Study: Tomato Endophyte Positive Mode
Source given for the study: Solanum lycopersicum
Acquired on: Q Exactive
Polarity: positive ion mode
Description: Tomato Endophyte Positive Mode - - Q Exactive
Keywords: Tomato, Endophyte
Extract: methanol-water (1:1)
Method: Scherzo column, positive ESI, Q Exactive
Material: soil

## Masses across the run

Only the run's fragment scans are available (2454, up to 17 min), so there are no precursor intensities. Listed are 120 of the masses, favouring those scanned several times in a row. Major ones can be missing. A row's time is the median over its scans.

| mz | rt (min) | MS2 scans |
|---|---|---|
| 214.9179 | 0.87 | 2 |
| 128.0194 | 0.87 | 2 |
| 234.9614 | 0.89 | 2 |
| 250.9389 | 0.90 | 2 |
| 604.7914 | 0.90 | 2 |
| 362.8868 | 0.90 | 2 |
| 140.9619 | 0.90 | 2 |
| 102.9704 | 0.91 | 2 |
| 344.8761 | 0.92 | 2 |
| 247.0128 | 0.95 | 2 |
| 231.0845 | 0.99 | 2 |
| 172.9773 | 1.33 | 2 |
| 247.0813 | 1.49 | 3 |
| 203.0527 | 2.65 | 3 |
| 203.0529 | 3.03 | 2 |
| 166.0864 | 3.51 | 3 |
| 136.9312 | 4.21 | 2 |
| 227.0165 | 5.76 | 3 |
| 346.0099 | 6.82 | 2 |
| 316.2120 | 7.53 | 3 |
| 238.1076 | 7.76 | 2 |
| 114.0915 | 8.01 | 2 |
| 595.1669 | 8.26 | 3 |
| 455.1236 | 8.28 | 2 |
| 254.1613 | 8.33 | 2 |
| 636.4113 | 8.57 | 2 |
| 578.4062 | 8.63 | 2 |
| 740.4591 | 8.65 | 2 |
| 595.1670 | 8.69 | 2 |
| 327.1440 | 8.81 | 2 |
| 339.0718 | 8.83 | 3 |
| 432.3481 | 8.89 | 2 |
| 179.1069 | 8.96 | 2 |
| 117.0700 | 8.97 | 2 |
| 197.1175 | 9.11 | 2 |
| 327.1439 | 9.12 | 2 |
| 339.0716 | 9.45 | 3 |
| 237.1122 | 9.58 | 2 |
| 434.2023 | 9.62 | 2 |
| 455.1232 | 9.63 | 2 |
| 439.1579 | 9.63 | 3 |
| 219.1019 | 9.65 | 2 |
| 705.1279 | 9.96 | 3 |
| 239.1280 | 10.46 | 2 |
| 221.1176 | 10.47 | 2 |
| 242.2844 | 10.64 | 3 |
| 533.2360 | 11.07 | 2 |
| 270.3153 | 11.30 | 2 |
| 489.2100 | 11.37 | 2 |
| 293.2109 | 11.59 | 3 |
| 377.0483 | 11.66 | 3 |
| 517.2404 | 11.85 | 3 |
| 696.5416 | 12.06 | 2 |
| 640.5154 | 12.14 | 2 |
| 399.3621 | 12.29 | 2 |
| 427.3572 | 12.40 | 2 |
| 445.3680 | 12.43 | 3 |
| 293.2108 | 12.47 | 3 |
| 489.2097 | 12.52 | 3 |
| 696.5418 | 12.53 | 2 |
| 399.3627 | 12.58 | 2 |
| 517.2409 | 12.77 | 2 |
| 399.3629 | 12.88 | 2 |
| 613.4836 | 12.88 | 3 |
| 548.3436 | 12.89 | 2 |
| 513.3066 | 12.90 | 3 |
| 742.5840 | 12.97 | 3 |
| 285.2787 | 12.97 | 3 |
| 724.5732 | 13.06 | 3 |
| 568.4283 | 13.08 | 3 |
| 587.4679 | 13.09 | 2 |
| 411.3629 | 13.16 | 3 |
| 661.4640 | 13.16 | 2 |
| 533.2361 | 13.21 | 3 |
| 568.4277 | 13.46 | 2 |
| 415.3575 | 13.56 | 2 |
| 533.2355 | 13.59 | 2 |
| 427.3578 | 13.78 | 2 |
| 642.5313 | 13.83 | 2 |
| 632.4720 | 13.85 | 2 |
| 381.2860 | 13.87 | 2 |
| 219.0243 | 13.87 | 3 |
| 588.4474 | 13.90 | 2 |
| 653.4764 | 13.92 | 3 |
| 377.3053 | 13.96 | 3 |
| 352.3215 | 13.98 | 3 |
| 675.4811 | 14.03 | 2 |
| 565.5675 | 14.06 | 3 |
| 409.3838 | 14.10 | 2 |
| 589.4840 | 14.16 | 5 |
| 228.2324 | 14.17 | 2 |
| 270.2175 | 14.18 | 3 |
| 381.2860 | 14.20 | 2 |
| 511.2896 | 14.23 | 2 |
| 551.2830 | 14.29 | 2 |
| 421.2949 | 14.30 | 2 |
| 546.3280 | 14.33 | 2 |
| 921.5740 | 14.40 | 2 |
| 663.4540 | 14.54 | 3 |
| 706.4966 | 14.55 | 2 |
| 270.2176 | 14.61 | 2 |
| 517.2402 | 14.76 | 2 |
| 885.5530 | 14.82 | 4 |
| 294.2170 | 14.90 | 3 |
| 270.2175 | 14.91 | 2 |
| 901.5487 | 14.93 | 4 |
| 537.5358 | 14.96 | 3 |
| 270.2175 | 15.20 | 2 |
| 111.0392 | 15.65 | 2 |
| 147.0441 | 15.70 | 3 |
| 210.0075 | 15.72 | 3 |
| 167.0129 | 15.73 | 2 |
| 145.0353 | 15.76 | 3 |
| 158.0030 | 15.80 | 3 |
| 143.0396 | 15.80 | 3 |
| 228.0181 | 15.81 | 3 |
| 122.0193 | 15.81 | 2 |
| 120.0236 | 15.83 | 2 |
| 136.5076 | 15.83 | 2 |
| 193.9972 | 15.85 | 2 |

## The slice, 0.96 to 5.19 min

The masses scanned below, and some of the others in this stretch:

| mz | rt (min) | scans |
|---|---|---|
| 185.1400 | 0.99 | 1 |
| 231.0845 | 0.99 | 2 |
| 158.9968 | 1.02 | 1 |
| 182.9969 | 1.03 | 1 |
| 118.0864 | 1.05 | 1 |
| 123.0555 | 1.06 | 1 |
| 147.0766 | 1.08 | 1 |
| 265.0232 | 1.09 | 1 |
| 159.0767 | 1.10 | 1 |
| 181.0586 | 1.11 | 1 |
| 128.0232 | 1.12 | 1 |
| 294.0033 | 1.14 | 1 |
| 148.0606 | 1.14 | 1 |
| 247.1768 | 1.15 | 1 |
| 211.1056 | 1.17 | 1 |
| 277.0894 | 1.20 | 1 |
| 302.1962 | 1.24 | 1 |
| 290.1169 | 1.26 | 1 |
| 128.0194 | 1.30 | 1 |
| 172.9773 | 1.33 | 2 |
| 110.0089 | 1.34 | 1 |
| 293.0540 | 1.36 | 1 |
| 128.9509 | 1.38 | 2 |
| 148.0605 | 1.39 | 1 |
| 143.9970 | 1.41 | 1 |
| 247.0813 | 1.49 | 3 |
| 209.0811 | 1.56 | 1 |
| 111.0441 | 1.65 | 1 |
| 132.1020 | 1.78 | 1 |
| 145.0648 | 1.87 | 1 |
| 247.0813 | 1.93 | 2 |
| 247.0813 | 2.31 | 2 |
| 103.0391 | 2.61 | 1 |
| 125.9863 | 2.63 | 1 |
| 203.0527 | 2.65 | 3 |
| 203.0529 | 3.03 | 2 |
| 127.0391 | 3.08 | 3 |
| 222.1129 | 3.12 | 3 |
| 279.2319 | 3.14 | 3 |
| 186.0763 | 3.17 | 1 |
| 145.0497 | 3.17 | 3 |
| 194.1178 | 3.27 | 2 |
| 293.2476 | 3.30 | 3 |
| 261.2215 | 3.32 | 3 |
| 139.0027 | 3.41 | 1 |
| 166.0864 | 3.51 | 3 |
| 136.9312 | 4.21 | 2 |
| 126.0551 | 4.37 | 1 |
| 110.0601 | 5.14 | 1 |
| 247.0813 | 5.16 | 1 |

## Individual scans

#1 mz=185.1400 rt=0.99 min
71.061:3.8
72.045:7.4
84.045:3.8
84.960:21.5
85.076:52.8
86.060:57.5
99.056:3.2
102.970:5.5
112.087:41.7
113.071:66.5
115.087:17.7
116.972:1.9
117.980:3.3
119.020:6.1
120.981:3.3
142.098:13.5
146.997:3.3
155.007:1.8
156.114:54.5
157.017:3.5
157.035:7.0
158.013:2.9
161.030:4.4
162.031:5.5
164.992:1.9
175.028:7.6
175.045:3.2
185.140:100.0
Ion C8H17N4O+, likely [M+H]+ of C8H16N4O; structure open.
Peaks: 71.061: C3H7N2+; 72.045: C3H6NO+; 84.045: C4H6NO+; 85.076: C4H9N2+; 86.060: C4H8NO+ (C4H9N3 lost); 99.056: C4H7N2O+ (C4H10N2 lost); 112.087: C5H10N3+ (C3H7NO lost); 113.071: C5H9N2O+ (C3H8N2 lost); 115.087: C5H11N2O+ (C3H6N2 lost); 142.098: C6H12N3O+ (C2H5N lost); 156.114: C7H14N3O+ (CH3N lost); 185.140: C8H17N4O+ (precursor)

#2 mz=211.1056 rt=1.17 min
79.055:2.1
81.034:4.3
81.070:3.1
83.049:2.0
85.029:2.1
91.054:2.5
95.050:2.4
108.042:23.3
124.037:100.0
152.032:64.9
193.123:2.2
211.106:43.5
Ion C8H16N2NaO3+, likely [M+Na]+ of C8H16N2O3; structure open. Likely class: Carboxylic acids and derivatives.
Peaks: 81.034: C5H5O+; 108.042: C4H7NNaO+; 124.037: C4H7NNaO2+ (C4H9NO lost); 152.032: C5H7NNaO3+ (C3H9N lost); 211.106: C8H16N2NaO3+ (precursor)
Structure candidates for C8H16N2O3 [M+Na]+, most likely first: DIBOA tetrahexose, C[N+](C)(C)C(CCC(N)=O)C(=O)[O-], p=0.25; something else, p=0.75

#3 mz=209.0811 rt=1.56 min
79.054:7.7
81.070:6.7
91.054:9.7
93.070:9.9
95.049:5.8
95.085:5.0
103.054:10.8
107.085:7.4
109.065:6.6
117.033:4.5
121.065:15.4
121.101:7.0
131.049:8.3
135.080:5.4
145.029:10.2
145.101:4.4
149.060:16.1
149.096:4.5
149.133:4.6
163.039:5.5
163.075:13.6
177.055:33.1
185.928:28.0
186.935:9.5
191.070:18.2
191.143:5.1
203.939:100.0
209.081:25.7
The ion is C11H13O4+.

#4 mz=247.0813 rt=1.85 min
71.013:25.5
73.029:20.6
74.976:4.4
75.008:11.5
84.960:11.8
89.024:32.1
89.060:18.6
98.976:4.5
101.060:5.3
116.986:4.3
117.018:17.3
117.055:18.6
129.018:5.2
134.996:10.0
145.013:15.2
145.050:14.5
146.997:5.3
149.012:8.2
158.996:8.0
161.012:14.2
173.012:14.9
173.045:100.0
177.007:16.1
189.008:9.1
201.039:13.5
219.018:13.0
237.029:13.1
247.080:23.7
Ion C10H15O7+, likely [M+H]+ of C10H14O7; structure open.
Peaks: 71.013: C3H3O2+; 73.029: C3H5O2+; 75.008: C2H3O3+; 89.024: C3H5O3+; 89.060: C4H9O2+; 101.060: C5H9O2+; 117.018: C4H5O4+; 117.055: C5H9O3+; 129.018: C5H5O4+; 145.013: C5H5O5+; 145.050: C6H9O4+; 173.045: C7H9O5+ (C3H6O2 lost); 201.039: C8H9O6+ (C2H6O lost); 247.080: C10H15O7+ (precursor)
Structure candidates for C10H14O7 [M+H]+, most likely first: diethyl 5-oxo-1,4-dioxane-2,3-dicarboxylate, CCOC(=O)C1OCC(=O)OC1C(=O)OCC, p=0.13; something else, p=0.87

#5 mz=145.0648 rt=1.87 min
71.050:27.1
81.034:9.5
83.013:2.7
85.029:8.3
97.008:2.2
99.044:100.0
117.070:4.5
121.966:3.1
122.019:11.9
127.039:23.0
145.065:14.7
Best ion formula, uncertain: C10H9O+. The call may need more than this one scan. Much of the strong signal is not assigned to this ion.

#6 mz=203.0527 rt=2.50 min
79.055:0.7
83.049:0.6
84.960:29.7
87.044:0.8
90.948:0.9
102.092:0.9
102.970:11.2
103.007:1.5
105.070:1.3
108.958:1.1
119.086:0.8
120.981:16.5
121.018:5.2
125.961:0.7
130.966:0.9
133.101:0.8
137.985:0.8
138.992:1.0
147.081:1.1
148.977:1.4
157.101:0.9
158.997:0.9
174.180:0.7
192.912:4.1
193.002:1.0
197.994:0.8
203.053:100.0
Best ion formula, uncertain: C6H12NaO6+. This scan alone may not settle the call.

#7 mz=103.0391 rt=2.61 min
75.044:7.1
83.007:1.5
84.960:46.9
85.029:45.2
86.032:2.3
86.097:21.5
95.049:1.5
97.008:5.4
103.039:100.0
Neutral losses: H2O to 85.029, CO to 75.044. Small ions: 85.029 C4H5O2+, 75.044 C3H7O2+. No formula scored well. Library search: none.

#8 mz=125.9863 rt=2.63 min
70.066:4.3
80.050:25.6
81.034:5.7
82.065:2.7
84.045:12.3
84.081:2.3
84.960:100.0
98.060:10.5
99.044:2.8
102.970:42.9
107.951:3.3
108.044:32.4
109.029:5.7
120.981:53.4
Likely calcium adduct ion: CaC3H4NO2+.

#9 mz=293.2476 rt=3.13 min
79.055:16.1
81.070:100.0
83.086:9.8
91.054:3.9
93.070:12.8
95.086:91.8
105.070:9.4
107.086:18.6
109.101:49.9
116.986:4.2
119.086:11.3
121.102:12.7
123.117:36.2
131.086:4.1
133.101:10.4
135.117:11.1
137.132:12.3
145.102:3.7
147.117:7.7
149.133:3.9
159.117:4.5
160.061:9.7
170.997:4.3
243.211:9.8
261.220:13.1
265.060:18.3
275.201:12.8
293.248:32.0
Ion C19H33O2+, likely [M+H]+ of C19H32O2; structure open. Likely class: Fatty Acyls.
Peaks: 79.055: C6H7+; 81.070: C6H9+; 83.086: C6H11+; 93.070: C7H9+; 95.086: C7H11+; 105.070: C8H9+; 107.086: C8H11+; 109.101: C8H13+; 119.086: C9H11+; 121.102: C9H13+; 123.117: C9H15+; 131.086: C10H11+; 133.101: C10H13+; 135.117: C10H15+; 137.132: C10H17+; 147.117: C11H15+; 159.117: C12H15+; 243.211: C18H27+; 261.220: C18H29O+ (CH4O lost); 293.248: C19H33O2+ (precursor)

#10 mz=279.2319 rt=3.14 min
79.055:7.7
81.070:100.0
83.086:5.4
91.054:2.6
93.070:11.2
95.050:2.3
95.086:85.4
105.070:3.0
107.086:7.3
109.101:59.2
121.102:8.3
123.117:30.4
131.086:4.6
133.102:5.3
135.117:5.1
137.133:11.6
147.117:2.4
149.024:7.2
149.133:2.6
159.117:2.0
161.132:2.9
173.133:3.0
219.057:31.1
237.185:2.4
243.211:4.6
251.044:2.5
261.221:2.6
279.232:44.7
The ion is C18H31O2+.
Peaks: 79.055: C6H7+; 81.070: C6H9+; 83.086: C6H11+; 93.070: C7H9+; 95.086: C7H11+; 107.086: C8H11+; 109.101: C8H13+; 121.102: C9H13+; 123.117: C9H15+; 131.086: C10H11+; 133.102: C10H13+; 135.117: C10H15+; 137.133: C10H17+; 243.211: C18H27+ (2 H2O lost); 279.232: C18H31O2+ (precursor)

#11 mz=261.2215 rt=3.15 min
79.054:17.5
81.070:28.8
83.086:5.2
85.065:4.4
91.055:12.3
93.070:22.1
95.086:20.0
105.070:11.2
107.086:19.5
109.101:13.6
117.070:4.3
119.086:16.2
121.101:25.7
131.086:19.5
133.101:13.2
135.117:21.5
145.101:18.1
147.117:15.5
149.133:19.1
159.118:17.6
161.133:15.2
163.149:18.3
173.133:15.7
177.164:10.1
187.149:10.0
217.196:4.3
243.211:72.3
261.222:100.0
The ion is C18H29O+. Likely class: Fatty Acyls.
Peaks: 79.054: C6H7+; 81.070: C6H9+; 83.086: C6H11+; 85.065: C5H9O+; 91.055: C7H7+; 93.070: C7H9+; 95.086: C7H11+; 105.070: C8H9+; 107.086: C8H11+; 109.101: C8H13+; 117.070: C9H9+; 119.086: C9H11+; 121.101: C9H13+; 131.086: C10H11+; 133.101: C10H13+; 135.117: C10H15+; 145.101: C11H13+; 147.117: C11H15+; 149.133: C11H17+; 159.118: C12H15+; 161.133: C12H17+; 163.149: C12H19+ (C6H10O lost); 173.133: C13H17+ (C5H12O lost); 177.164: C13H21+ (C5H8O lost); 187.149: C14H19+ (C4H10O lost); 217.196: C16H25+ (C2H4O lost); 243.211: C18H27+ (H2O lost); 261.222: C18H29O+ (precursor)

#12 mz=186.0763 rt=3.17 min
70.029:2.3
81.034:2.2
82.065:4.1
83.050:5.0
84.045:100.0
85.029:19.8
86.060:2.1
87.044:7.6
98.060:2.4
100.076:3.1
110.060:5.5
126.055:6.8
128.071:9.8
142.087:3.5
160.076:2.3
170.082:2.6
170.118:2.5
The ion is C8H12NO4+.
Peaks: 82.065: C5H8N+; 83.050: C5H7O+; 84.045: C4H6NO+; 85.029: C4H5O2+; 87.044: C4H7O2+ (C4H5NO2 lost); 110.060: C6H8NO+ (C2H4O3 lost); 126.055: C6H8NO2+ (C2H4O2 lost); 128.071: C6H10NO2+ (C2H2O2 lost)

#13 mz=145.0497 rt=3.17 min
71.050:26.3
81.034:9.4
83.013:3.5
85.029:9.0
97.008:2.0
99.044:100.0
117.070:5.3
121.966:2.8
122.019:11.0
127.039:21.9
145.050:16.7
The ion is C6H9O4+.
Peaks: 71.050: C4H7O+ (C2H2O3 lost); 81.034: C5H5O+ (CH2O2 + H2O lost); 85.029: C4H5O2+ (C2H4O2 lost); 99.044: C5H7O2+ (CH2O2 lost); 127.039: C6H7O3+ (H2O lost); 145.050: C6H9O4+ (precursor)

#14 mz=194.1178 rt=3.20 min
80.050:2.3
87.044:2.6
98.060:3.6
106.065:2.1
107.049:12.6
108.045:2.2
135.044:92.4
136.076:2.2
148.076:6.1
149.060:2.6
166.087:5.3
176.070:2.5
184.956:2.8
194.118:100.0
The ion is C11H16NO2+.
Peaks: 107.049: C7H7O+ (C4H9NO lost); 135.044: C8H7O2+ (C3H9N lost); 148.076: C9H10NO+ (C2H6O lost); 166.087: C9H12NO2+ (C2H4 lost); 194.118: C11H16NO2+ (precursor)

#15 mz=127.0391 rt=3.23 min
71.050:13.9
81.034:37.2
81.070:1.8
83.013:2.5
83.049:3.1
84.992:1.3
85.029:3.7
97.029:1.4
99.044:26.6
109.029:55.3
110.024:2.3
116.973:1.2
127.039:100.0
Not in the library, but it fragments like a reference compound (Cc1cc(O)c(C)o1) offset by +13.9793 = +O -H2. Formula C6H6O3, [M+H]+. Suggests CH2 oxidized to a carbonyl. Treat the relationship as a lead only.
Peaks: 71.050: C4H7O+ (C2O2 lost); 81.034: C5H5O+ (CH2O2 lost); 83.013: C4H3O2+ (C2H4O lost); 84.992: C3HO3+ (C3H6 lost); 85.029: C4H5O2+ (C2H2O lost); 99.044: C5H7O2+ (CO lost); 109.029: C6H5O2+ (H2O lost); 127.039: C6H7O3+ (precursor)

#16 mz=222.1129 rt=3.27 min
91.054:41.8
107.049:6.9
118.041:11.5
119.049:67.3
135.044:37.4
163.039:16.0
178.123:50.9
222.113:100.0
The ion is C12H16NO3+.
Peaks: 91.054: C7H7+; 107.049: C7H7O+; 118.041: C8H6O+•; 119.049: C8H7O+; 135.044: C8H7O2+ (C4H9NO lost); 163.039: C9H7O3+ (C3H9N lost); 178.123: C11H16NO+ (CO2 lost); 222.113: C12H16NO3+ (precursor)

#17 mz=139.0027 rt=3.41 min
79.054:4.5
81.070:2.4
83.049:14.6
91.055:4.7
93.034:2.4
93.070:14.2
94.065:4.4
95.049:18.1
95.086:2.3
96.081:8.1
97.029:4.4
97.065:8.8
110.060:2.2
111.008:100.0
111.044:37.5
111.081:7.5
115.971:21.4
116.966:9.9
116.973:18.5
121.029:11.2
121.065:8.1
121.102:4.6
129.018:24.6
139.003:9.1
The ion is C6H3O4+. Much of the strong signal is not assigned to this ion.

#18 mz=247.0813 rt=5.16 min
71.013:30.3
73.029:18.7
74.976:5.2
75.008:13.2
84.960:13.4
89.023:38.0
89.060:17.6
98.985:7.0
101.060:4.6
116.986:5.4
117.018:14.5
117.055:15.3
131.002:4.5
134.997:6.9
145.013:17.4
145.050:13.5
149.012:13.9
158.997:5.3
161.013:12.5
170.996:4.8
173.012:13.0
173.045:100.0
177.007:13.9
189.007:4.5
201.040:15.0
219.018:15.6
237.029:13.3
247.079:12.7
Ion C10H15O7+, likely [M+H]+ of C10H14O7; structure open.
Peaks: 71.013: C3H3O2+; 73.029: C3H5O2+; 75.008: C2H3O3+; 89.023: C3H5O3+; 89.060: C4H9O2+; 101.060: C5H9O2+; 117.018: C4H5O4+; 117.055: C5H9O3+; 145.013: C5H5O5+; 145.050: C6H9O4+; 173.045: C7H9O5+ (C3H6O2 lost); 201.040: C8H9O6+ (C2H6O lost); 247.079: C10H15O7+ (precursor)
Structure candidates for C10H14O7 [M+H]+, most likely first: diethyl 5-oxo-1,4-dioxane-2,3-dicarboxylate, CCOC(=O)C1OCC(=O)OC1C(=O)OCC, p=0.13; something else, p=0.87

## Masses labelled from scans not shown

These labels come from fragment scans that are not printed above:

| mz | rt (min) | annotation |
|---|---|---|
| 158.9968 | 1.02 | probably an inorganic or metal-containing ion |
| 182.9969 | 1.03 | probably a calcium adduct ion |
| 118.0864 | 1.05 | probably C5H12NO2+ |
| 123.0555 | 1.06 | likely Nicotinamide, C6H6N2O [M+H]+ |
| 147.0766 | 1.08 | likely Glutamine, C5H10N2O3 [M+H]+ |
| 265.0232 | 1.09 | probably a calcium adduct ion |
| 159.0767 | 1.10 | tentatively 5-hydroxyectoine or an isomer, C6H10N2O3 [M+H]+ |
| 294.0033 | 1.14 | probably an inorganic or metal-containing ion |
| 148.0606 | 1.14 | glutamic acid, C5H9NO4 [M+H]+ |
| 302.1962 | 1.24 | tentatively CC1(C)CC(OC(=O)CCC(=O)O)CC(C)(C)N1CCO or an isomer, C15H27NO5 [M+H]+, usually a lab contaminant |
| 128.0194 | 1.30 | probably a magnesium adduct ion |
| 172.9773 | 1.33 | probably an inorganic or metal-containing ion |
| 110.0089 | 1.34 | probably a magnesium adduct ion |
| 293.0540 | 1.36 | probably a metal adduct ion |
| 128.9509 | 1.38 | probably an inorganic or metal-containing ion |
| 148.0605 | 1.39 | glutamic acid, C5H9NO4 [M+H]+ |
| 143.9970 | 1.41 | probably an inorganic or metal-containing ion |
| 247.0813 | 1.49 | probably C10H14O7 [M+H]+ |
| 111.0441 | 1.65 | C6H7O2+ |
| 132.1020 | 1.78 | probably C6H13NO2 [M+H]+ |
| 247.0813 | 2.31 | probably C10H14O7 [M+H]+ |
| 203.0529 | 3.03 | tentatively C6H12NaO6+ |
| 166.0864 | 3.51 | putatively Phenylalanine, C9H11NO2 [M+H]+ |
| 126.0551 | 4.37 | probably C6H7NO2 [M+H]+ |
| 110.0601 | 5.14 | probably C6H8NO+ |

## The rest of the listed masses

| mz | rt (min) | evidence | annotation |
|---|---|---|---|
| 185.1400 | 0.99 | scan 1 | probably C8H16N4O [M+H]+ |
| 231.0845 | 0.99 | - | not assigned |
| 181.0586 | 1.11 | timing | probably [M+Na]+ of the molecule that gives 159.0767 (tentatively 5-hydroxyectoine or an isomer) |
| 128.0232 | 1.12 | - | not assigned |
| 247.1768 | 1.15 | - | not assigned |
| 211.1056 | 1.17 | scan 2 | probably C8H16N2O3 [M+Na]+ |
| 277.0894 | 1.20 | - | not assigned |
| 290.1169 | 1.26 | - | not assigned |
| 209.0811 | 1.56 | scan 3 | probably C11H13O4+ |
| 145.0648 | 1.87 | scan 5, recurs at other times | tentatively C10H9O+ (the spectrum may be mixed) (perhaps background, or a peak's tail) |
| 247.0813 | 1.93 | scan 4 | probably C10H14O7 [M+H]+ |
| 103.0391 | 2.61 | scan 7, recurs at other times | not assigned (perhaps background, or a peak's tail) |
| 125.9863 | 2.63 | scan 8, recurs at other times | probably a calcium adduct ion (perhaps background, or a peak's tail) |
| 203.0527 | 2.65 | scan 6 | tentatively C6H12NaO6+ |
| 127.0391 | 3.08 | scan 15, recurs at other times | probably C6H6O3 [M+H]+ (perhaps background, or a peak's tail) |
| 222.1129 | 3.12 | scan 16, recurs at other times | C12H16NO3+ (perhaps background, or a peak's tail) |
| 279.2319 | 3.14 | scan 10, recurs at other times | C18H31O2+ (perhaps background, or a peak's tail) |
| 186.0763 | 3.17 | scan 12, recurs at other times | C8H12NO4+ (perhaps background, or a peak's tail) |
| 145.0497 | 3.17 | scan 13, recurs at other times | C6H9O4+ (perhaps background, or a peak's tail) |
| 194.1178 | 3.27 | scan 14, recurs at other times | C11H16NO2+ (perhaps background, or a peak's tail) |
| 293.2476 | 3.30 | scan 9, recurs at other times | probably C19H32O2 [M+H]+ (perhaps background, or a peak's tail) |
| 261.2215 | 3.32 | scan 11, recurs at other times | C18H29O+ (perhaps background, or a peak's tail) |
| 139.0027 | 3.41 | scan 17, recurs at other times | probably C6H3O4+ (the spectrum may be mixed) (perhaps background, or a peak's tail) |
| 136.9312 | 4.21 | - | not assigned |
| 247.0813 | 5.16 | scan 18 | probably C10H14O7 [M+H]+ |

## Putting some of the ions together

- At 1.10 min, 2 masses probably come from one molecule, tentatively 5-hydroxyectoine or an isomer (C6H10N2O3): 159.0767 [M+H]+ and 181.0586 [M+Na]+.